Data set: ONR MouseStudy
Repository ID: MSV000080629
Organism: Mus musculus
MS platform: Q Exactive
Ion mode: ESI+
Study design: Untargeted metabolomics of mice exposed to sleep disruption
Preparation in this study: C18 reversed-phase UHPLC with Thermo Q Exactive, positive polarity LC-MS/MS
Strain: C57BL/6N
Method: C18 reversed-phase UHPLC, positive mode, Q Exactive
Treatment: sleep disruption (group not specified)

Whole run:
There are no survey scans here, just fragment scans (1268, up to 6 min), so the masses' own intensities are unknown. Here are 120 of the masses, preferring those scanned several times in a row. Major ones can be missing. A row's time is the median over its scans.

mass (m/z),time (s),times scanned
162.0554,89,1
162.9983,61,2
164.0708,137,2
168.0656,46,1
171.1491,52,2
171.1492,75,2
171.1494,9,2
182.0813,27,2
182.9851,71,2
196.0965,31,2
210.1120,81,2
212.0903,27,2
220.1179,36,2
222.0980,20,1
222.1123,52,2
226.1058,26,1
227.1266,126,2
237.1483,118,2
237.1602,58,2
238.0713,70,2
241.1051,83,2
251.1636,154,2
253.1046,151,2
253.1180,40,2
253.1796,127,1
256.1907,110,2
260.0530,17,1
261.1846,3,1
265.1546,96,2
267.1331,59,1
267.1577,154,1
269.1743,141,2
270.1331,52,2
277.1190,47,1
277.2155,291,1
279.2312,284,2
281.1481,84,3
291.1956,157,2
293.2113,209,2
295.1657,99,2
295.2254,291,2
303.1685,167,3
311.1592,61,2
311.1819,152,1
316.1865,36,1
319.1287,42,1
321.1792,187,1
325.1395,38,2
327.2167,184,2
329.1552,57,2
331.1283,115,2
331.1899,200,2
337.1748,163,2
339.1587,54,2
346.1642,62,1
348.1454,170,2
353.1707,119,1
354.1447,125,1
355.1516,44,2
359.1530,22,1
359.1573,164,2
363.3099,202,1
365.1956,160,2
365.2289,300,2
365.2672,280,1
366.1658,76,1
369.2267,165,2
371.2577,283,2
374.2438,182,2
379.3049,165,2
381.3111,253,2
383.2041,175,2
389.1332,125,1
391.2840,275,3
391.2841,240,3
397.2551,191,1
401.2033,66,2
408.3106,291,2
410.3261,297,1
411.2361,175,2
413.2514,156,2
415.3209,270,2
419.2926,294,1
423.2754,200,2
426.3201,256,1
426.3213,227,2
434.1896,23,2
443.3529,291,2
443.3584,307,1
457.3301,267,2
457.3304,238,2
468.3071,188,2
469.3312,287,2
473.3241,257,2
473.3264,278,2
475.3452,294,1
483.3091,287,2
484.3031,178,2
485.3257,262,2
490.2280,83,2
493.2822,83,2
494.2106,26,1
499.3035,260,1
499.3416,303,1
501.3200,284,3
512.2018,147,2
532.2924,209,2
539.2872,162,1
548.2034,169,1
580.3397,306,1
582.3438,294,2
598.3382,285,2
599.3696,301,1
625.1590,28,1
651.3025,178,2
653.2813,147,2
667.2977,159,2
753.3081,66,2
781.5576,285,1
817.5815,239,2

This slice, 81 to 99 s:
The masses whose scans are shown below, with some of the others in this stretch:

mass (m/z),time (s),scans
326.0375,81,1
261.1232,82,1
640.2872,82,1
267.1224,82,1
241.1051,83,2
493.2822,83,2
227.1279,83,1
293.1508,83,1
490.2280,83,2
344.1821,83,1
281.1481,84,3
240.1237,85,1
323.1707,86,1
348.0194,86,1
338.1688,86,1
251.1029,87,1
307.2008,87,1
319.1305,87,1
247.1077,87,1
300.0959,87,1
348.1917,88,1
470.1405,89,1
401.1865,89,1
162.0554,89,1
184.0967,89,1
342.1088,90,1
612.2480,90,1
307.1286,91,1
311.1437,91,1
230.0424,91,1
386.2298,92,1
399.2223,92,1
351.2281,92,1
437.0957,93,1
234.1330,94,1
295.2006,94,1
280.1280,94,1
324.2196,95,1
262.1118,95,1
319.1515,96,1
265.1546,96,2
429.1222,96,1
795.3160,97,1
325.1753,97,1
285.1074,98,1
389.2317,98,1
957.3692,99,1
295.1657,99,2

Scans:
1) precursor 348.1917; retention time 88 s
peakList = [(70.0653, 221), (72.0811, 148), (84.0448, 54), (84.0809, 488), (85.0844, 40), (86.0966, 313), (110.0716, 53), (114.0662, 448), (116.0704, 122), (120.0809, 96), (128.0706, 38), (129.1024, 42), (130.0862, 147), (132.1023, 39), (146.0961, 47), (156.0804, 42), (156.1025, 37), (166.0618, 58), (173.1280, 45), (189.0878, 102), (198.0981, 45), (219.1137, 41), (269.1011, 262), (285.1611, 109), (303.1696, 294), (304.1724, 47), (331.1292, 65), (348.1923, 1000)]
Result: Ion formula C18H26N3O4+; adduct and structure open. This ion alone may not settle the call. (p = 0.90).
Peaks: 348.1923 C18H26N3O4+ (precursor); 303.1696 C17H23N2O3+; 285.1611 C17H21N2O2+; 219.1137 C12H15N2O2+; 189.0878 C7H13N2O4+; 173.1280 C8H17N2O2+; 166.0618 C7H8N3O2+; 156.1025 C8H14NO2+; 156.0804 C11H10N+; 146.0961 C10H12N+; 132.1023 C6H14NO2+; 130.0862 C6H12NO2+; 129.1024 C6H13N2O+; 128.0706 C6H10NO2+; 120.0809 C8H10N+; 114.0662 C4H8N3O+; 110.0716 C5H8N3+; 86.0966 C5H12N+; 84.0809 C5H10N+; 84.0448 C4H6NO+; 72.0811 C4H10N+; 70.0653 C4H8N+

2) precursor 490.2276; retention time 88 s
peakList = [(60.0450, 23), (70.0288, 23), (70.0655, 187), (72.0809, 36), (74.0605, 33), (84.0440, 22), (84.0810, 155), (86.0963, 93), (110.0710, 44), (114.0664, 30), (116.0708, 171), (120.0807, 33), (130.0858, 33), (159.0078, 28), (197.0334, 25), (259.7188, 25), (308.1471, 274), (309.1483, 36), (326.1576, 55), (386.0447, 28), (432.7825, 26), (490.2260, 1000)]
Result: Tentative composition C22H36NO11+. This scan alone may not settle the call. (p = 0.84).
Peaks: 490.2260 C22H36NO11+ (precursor); 130.0858 C6H12NO2+; 120.0807 C8H10N+; 116.0708 C5H10NO2+; 86.0963 C5H12N+; 84.0810 C5H10N+; 84.0440 C4H6NO+; 74.0605 C3H8NO+; 72.0809 C4H10N+; 70.0655 C4H8N+; 70.0288 C3H4NO+; 60.0450 C2H6NO+
Ranked candidates: C=CC1C(OC2OC(CO)C(O)C(O)C2O)OC=C(C(=O)OC)C1CC(=O)OCC[N+](C)(C)C as [M]+ (in silico): 10%; C=C(C)CCOC(=O)CC1C(C(=O)OC)=COC(OC2OC(CO)C(O)C(O)C2O)C1=CC as [M+NH4]+: 9%; none of these: 81%

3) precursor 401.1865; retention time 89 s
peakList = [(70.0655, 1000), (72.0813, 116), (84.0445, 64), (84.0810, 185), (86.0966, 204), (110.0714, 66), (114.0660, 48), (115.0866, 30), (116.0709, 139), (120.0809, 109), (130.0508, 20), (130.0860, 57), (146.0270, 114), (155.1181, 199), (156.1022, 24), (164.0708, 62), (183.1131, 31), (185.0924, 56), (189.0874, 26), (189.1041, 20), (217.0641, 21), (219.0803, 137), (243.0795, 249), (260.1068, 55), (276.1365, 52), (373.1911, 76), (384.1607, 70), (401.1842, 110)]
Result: Formula candidates: C25H25N2O3+ 0.56; C17H29N4O5S+ 0.16. Top candidate: [M+H]+ of C25H24N2O3. Under C25H25N2O3+: assigned ions: 384.1607 C25H22NO3+, 373.1911 C24H25N2O2+, 260.1068 C18H14NO+, 243.0795 C18H11O+, 219.0803 C16H11O+, 185.0924 C8H13N2O3+, 164.0708 C9H10NO2+, 155.1181 C8H15N2O+, 130.0860 C6H12NO2+, 120.0809 C8H10N+, 116.0709 C5H10NO2+, 86.0966 C5H12N+, 84.0810 C5H10N+, 84.0445 C4H6NO+, 72.0813 C4H10N+, 70.0655 C4H8N+. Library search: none.

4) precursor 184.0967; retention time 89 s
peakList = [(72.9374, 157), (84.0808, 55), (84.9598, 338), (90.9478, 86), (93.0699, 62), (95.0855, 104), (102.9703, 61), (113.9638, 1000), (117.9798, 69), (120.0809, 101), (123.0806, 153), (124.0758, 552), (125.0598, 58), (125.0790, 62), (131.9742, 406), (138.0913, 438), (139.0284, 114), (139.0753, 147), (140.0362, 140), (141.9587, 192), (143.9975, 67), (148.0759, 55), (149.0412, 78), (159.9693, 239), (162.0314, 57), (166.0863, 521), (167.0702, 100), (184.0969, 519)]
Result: C9H14NO3+; most likely C9H13NO3 as [M+H]+. No structure assigned. Much of the strong signal is not assigned to this ion.

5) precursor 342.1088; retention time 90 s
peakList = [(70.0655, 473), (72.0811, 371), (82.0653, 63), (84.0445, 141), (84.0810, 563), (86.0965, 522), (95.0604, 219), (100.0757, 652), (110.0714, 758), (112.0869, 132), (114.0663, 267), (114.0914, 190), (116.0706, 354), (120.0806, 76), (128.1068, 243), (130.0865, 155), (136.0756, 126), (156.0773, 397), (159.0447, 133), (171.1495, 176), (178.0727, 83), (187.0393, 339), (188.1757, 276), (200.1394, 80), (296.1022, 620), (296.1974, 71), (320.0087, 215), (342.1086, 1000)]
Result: C17H16N3O5+; most likely C17H15N3O5 as [M+H]+. No structure assigned. (p = 0.71).
Peaks: 342.1086 C17H16N3O5+ (precursor); 296.1022 C16H14N3O3+; 187.0393 C11H7O3+; 178.0727 C9H10N2O2+•; 159.0447 C10H7O2+; 156.0773 C6H10N3O2+; 136.0756 C8H10NO+; 120.0806 C8H10N+; 116.0706 C5H10NO2+; 114.0663 C4H8N3O+; 112.0869 C5H10N3+; 110.0714 C5H8N3+; 100.0757 C5H10NO+; 95.0604 C5H7N2+; 84.0810 C5H10N+; 84.0445 C4H6NO+; 82.0653 C5H8N+; 70.0655 C4H8N+

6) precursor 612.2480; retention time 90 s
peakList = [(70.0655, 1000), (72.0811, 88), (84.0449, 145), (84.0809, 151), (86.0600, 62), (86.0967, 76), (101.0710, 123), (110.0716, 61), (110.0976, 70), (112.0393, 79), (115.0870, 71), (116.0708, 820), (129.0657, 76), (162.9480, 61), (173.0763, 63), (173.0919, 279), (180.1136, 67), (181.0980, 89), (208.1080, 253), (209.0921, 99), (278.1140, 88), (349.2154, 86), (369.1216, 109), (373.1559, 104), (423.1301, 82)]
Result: C25H38N7O9S+; most likely C25H37N7O9S as [M+H]+. No structure assigned. (p = 0.72).
Peaks: 423.1301 C13H23N6O8S+; 209.0921 C10H13N2O3+; 208.1080 C10H14N3O2+; 181.0980 C9H13N2O2+; 180.1136 C9H14N3O+; 173.0919 C7H13N2O3+; 129.0657 C5H9N2O2+; 116.0708 C5H10NO2+; 115.0870 C5H11N2O+; 112.0393 C5H6NO2+; 110.0716 C5H8N3+; 101.0710 C4H9N2O+; 86.0967 C5H12N+; 86.0600 C4H8NO+; 84.0809 C5H10N+; 84.0449 C4H6NO+; 72.0811 C4H10N+; 70.0655 C4H8N+

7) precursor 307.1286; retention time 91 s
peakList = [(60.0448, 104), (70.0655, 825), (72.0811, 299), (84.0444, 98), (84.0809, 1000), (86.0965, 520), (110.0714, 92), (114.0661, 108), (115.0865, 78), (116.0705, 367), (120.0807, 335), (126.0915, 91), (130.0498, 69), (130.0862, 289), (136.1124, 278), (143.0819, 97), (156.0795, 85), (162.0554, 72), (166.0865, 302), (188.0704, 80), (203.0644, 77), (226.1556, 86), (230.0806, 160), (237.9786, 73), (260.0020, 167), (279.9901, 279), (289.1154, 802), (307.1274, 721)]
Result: Tentative composition C15H19N2O5+. (p = 0.70).
Peaks: 307.1274 C15H19N2O5+ (precursor); 230.0806 C13H12NO3+; 188.0704 C11H10NO2+; 166.0865 C9H12NO2+; 162.0554 C9H8NO2+; 143.0819 C6H11N2O2+; 136.1124 C9H14N+; 130.0862 C6H12NO2+; 130.0498 C5H8NO3+; 126.0915 C7H12NO+; 120.0807 C8H10N+; 116.0705 C5H10NO2+; 115.0865 C5H11N2O+; 86.0965 C5H12N+; 84.0809 C5H10N+; 84.0444 C4H6NO+; 72.0811 C4H10N+; 70.0655 C4H8N+; 60.0448 C2H6NO+

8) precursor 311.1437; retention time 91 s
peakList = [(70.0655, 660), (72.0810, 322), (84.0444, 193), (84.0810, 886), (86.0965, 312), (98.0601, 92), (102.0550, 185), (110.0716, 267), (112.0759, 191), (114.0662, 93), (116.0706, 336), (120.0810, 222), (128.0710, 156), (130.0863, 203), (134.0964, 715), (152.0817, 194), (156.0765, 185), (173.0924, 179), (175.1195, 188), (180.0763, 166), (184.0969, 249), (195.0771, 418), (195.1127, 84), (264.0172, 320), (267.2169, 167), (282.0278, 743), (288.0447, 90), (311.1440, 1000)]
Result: Small ions: 156.0765 C6H10N3O2+, 152.0817 C7H10N3O+, 134.0964 C9H12N+, 128.0710 C6H10NO2+, 120.0810 C8H10N+, 116.0706 C5H10NO2+, 112.0759 C6H10NO+, 102.0550 C4H8NO2+, 86.0965 C5H12N+, 84.0810 C5H10N+, 84.0444 C4H6NO+, 72.0810 C4H10N+, 70.0655 C4H8N+. Often a marker: 120.0810 (phenylalanine immonium), 86.0965 (leucine or isoleucine immonium), 84.0810 (lysine or pipecolate immonium); isomers are possible. Formula: undetermined. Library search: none.

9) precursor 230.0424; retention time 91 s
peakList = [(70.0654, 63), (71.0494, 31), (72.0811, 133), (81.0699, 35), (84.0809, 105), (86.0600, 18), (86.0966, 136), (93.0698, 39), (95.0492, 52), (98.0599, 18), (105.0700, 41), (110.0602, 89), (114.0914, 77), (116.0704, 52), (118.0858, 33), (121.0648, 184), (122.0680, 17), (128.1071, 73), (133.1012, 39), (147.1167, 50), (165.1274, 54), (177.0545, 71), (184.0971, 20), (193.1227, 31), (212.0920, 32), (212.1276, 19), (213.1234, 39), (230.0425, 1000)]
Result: Tentative composition C10H9NNaO4+. This ion alone may not settle the call.

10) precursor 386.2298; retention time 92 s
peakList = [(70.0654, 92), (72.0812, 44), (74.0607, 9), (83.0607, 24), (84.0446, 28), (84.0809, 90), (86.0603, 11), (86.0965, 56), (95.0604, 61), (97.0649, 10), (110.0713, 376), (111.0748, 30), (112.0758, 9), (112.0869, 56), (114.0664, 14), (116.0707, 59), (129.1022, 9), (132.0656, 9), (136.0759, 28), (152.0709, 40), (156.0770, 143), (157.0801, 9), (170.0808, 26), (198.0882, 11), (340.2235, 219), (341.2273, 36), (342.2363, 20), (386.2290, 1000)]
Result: Tentative composition C18H32N3O6+. (p = 0.89). Class: Carboxylic acids and derivatives.
Peaks: 386.2290 C18H32N3O6+ (precursor); 340.2235 C17H30N3O4+; 170.0808 C8H12NO3+; 156.0770 C6H10N3O2+; 152.0709 C8H10NO2+; 136.0759 C8H10NO+; 116.0707 C5H10NO2+; 112.0869 C5H10N3+; 110.0713 C5H8N3+; 95.0604 C5H7N2+; 86.0965 C5H12N+; 84.0809 C5H10N+; 84.0446 C4H6NO+; 83.0607 C4H7N2+; 72.0812 C4H10N+; 70.0654 C4H8N+

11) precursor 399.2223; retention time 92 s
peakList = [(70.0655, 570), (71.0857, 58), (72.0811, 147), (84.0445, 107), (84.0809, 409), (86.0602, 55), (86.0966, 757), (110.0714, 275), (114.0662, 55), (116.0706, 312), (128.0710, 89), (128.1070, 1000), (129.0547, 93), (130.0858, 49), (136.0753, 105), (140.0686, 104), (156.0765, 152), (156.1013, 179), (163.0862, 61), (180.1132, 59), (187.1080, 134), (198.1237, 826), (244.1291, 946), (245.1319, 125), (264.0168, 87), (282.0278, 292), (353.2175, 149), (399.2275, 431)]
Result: C18H31N4O6+; most likely C18H30N4O6 as [M+H]+. No structure assigned. (p = 0.77).
Peaks: 399.2275 C18H31N4O6+ (precursor); 353.2175 C17H29N4O4+; 244.1291 C10H18N3O4+; 198.1237 C9H16N3O2+; 187.1080 C8H15N2O3+; 180.1132 C9H14N3O+; 163.0862 C9H11N2O+; 156.1013 C8H14NO2+; 156.0765 C6H10N3O2+; 140.0686 C5H8N4O+•; 136.0753 C8H10NO+; 130.0858 C6H12NO2+; 129.0547 C6H9O3+; 128.1070 C7H14NO+; 128.0710 C6H10NO2+; 116.0706 C5H10NO2+; 114.0662 C4H8N3O+; 110.0714 C5H8N3+; 86.0966 C5H12N+; 86.0602 C4H8NO+; 84.0809 C5H10N+; 84.0445 C4H6NO+; 72.0811 C4H10N+; 71.0857 C5H11+; 70.0655 C4H8N+

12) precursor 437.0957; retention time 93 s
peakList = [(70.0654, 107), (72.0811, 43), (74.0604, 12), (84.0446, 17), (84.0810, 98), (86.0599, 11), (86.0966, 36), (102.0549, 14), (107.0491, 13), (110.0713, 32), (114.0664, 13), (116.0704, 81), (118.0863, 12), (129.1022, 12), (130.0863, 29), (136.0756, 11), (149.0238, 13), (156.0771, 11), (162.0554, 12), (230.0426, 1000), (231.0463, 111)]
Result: Tentative composition C20H18N2NaO8+. This ion alone may not settle the call. (p = 0.57).
Peaks: 230.0426 C10H9NNaO4+; 116.0704 C5H10NO2+; 84.0810 C5H10N+; 72.0811 C4H10N+; 70.0654 C4H8N+

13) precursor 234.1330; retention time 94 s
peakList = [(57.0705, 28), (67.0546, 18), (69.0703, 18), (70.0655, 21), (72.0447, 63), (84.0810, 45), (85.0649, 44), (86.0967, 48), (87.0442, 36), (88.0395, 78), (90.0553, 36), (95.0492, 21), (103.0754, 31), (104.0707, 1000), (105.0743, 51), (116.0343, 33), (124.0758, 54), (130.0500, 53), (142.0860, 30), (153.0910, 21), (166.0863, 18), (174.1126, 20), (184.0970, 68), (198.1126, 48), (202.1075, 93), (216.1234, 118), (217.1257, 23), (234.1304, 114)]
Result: [M+H]+ of C10H19NO5; best candidate, uncertain: Methyl pantothenate, COC(=O)CCNC(=O)C(O)C(C)(C)CO. (p = 0.65). Class: Carboxylic acids and derivatives.
Peaks: 216.1234 C10H18NO4+; 202.1075 C9H16NO4+; 198.1126 C10H16NO3+; 184.0970 C9H14NO3+; 130.0500 C5H8NO3+; 124.0758 C7H10NO+; 104.0707 C4H10NO2+; 88.0395 C3H6NO2+; 86.0967 C5H12N+; 85.0649 C5H9O+; 84.0810 C5H10N+; 72.0447 C3H6NO+
Ranked candidates for C10H19NO5 [M+H]+: Methyl pantothenate, COC(=O)CCNC(=O)C(O)C(C)(C)CO: 65%; none of these: 35%

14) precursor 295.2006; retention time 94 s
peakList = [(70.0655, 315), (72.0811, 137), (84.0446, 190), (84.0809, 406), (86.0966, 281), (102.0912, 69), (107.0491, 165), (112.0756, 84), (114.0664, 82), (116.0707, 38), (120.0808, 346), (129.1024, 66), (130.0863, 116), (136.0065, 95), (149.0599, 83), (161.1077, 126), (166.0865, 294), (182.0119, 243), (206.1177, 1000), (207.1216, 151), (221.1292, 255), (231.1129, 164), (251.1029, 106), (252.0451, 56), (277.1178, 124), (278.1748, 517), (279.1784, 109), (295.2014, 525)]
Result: Ion formula C16H27N2O3+; adduct and structure open. This scan alone may not settle the call. (p = 0.91).
Peaks: 295.2014 C16H27N2O3+ (precursor); 278.1748 C16H24NO3+; 221.1292 C12H17N2O2+; 206.1177 C12H16NO2+; 166.0865 C9H12NO2+; 161.1077 C10H13N2+; 149.0599 C9H9O2+; 130.0863 C6H12NO2+; 129.1024 C6H13N2O+; 120.0808 C8H10N+; 112.0756 C6H10NO+; 107.0491 C7H7O+; 102.0912 C5H12NO+; 86.0966 C5H12N+; 84.0809 C5H10N+; 84.0446 C4H6NO+; 72.0811 C4H10N+; 70.0655 C4H8N+

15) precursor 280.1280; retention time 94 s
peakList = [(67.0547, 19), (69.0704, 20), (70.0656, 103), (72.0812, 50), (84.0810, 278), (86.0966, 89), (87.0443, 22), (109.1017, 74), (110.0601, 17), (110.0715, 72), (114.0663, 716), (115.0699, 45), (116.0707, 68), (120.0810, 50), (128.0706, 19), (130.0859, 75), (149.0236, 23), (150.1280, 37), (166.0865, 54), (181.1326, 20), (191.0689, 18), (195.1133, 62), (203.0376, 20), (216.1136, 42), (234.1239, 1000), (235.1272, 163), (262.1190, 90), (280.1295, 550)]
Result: C13H18N3O4+; most likely C13H17N3O4 as [M+H]+. No structure assigned. (p = 0.75).
Peaks: 280.1295 C13H18N3O4+ (precursor); 262.1190 C13H16N3O3+; 234.1239 C12H16N3O2+; 216.1136 C12H14N3O+; 195.1133 C10H15N2O2+; 166.0865 C9H12NO2+; 130.0859 C6H12NO2+; 120.0810 C8H10N+; 114.0663 C4H8N3O+; 110.0715 C5H8N3+; 109.1017 C8H13+; 86.0966 C5H12N+; 84.0810 C5H10N+; 72.0812 C4H10N+; 70.0656 C4H8N+

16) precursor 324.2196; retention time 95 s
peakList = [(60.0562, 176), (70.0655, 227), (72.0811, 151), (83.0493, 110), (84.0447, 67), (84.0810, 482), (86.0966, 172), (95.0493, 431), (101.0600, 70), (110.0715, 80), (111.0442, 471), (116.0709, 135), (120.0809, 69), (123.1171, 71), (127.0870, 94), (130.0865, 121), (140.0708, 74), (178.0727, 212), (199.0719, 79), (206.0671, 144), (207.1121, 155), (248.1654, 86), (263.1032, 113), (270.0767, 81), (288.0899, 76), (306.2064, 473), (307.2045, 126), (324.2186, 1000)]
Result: Small ions: 123.1171 C9H15+, 120.0809 C8H10N+, 116.0709 C5H10NO2+, 111.0442 C6H7O2+, 101.0600 C5H9O2+, 95.0493 C6H7O+, 86.0966 C5H12N+, 84.0810 C5H10N+, 84.0447 C4H6NO+, 83.0493 C5H7O+, 72.0811 C4H10N+, 70.0655 C4H8N+. Often a marker: 86.0966 (leucine or isoleucine immonium), 84.0810 (lysine or pipecolate immonium), 70.0655 (proline immonium); isomers are possible. Formula: undetermined. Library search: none.

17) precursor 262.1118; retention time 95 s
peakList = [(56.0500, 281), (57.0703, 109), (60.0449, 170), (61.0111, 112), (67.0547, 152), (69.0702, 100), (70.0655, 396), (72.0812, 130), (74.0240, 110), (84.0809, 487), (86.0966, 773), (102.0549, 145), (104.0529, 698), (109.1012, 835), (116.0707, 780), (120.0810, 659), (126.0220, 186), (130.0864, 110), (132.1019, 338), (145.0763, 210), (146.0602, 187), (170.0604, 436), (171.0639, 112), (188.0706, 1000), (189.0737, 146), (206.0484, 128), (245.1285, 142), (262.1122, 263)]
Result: Tentative composition C11H20NO4S+. (p = 0.53).
Peaks: 262.1122 C11H20NO4S+ (precursor); 206.0484 C7H12NO4S+; 146.0602 C9H8NO+; 132.1019 C6H14NO2+; 130.0864 C6H12NO2+; 126.0220 C2H8NO3S+; 120.0810 C8H10N+; 116.0707 C5H10NO2+; 109.1012 C8H13+; 104.0529 C4H10NS+; 102.0549 C4H8NO2+; 86.0966 C5H12N+; 84.0809 C5H10N+; 74.0240 C2H4NO2+; 72.0812 C4H10N+; 70.0655 C4H8N+; 69.0702 C5H9+; 67.0547 C5H7+; 61.0111 C2H5S+; 60.0449 C2H6NO+; 57.0703 C4H9+; 56.0500 C3H6N+

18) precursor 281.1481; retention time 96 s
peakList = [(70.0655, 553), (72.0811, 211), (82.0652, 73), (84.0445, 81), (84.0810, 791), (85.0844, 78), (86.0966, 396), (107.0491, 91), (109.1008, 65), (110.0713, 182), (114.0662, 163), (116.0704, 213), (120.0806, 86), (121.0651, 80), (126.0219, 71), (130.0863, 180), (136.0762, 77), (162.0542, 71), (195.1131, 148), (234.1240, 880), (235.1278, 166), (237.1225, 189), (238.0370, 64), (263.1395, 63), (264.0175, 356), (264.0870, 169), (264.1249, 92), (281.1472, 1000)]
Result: Ion formula C12H22N2NaO4+; adduct and structure open. This scan alone may not settle the call. (p = 0.91).
Peaks: 281.1472 C12H22N2NaO4+ (precursor); 195.1131 C10H15N2O2+; 162.0542 C9H8NO2+; 136.0762 C8H10NO+; 130.0863 C6H12NO2+; 121.0651 C8H9O+; 120.0806 C8H10N+; 116.0704 C5H10NO2+; 109.1008 C8H13+; 107.0491 C7H7O+; 86.0966 C5H12N+; 84.0810 C5H10N+; 84.0445 C4H6NO+; 82.0652 C5H8N+; 72.0811 C4H10N+; 70.0655 C4H8N+

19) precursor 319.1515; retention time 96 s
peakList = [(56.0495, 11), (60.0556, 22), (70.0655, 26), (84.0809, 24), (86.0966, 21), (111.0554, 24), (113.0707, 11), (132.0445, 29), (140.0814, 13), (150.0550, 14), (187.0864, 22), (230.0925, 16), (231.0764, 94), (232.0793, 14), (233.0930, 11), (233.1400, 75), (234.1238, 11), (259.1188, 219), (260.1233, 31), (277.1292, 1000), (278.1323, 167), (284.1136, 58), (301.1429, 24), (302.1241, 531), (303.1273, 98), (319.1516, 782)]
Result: Tentative composition C14H19N6O3+. (p = 0.77).
Peaks: 319.1516 C14H19N6O3+ (precursor); 302.1241 C14H16N5O3+; 284.1136 C14H14N5O2+; 277.1292 C13H17N4O3+; 259.1188 C13H15N4O2+; 233.1400 C12H17N4O+; 231.0764 C12H11N2O3+

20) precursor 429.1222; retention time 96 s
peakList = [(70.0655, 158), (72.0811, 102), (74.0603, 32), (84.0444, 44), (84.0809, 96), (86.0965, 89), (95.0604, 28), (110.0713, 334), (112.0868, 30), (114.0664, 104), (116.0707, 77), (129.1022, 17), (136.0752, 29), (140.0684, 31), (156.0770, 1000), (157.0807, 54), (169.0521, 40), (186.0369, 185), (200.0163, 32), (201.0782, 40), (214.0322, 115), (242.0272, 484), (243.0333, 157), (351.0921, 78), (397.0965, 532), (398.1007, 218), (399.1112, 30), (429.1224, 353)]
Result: Precursor loses CH4O to 397.0965. Small ions: 116.0707 C5H10NO2+, 86.0965 C5H12N+, 84.0809 C5H10N+, 72.0811 C4H10N+, 70.0655 C4H8N+. Often a marker: 70.0655 (proline immonium); isomers are possible. Formula candidates: C20H21N4O5S+ 0.35. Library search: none.

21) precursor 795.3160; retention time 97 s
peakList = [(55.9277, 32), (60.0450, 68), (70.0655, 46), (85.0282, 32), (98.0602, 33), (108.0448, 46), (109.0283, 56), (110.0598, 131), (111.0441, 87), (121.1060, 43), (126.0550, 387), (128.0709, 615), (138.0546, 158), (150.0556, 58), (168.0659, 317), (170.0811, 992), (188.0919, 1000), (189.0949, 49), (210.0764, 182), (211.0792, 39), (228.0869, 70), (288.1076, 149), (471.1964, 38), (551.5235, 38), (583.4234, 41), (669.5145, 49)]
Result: Small ions: 168.0659 C8H10NO3+, 128.0709 C6H10NO2+, 60.0450 C2H6NO+. Formula: undetermined. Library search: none.

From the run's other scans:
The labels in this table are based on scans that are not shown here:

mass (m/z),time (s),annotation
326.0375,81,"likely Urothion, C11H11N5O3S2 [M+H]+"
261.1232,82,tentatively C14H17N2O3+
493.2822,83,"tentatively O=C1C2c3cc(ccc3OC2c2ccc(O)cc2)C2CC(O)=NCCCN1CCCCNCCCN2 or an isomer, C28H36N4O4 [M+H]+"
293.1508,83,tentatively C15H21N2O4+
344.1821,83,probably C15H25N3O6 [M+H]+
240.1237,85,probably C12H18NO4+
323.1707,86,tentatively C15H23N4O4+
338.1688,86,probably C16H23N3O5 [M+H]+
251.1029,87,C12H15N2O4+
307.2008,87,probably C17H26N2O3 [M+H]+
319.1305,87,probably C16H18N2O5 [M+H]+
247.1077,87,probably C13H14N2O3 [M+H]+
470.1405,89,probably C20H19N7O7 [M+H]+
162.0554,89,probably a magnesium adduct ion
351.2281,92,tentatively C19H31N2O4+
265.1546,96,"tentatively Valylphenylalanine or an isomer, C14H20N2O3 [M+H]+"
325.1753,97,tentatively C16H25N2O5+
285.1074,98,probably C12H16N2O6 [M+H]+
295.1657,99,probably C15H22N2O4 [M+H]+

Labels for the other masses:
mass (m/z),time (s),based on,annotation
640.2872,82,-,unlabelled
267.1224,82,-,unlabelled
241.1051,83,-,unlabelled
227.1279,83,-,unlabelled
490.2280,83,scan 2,tentatively C22H36NO11+
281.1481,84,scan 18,probably C12H22N2NaO4+
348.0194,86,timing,probably [M+Na]+ of the molecule that gives 326.0375 (likely Urothion)
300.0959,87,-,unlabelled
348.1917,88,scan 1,probably C18H26N3O4+
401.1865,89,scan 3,unlabelled
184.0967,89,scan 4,probably C9H13NO3 [M+H]+ (the spectrum may be mixed)
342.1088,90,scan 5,probably C17H15N3O5 [M+H]+
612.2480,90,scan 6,probably C25H37N7O9S [M+H]+
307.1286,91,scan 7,tentatively C15H19N2O5+
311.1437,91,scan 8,unlabelled
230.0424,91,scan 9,tentatively C10H9NNaO4+
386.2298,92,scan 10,tentatively C18H32N3O6+
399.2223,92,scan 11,probably C18H30N4O6 [M+H]+
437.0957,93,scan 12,tentatively C20H18N2NaO8+
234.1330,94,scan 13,"tentatively Methyl pantothenate, C10H19NO5 [M+H]+"
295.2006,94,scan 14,probably C16H27N2O3+
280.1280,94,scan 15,probably C13H17N3O4 [M+H]+
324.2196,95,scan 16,unlabelled
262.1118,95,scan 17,tentatively C11H20NO4S+
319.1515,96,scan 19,tentatively C14H19N6O3+
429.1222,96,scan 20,unlabelled
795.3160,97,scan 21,unlabelled
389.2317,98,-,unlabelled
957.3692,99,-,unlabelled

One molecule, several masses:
- At 81 s, 2 masses probably come from one molecule, likely Urothion (C11H11N5O3S2): 326.0375 [M+H]+ and 348.0194 [M+Na]+.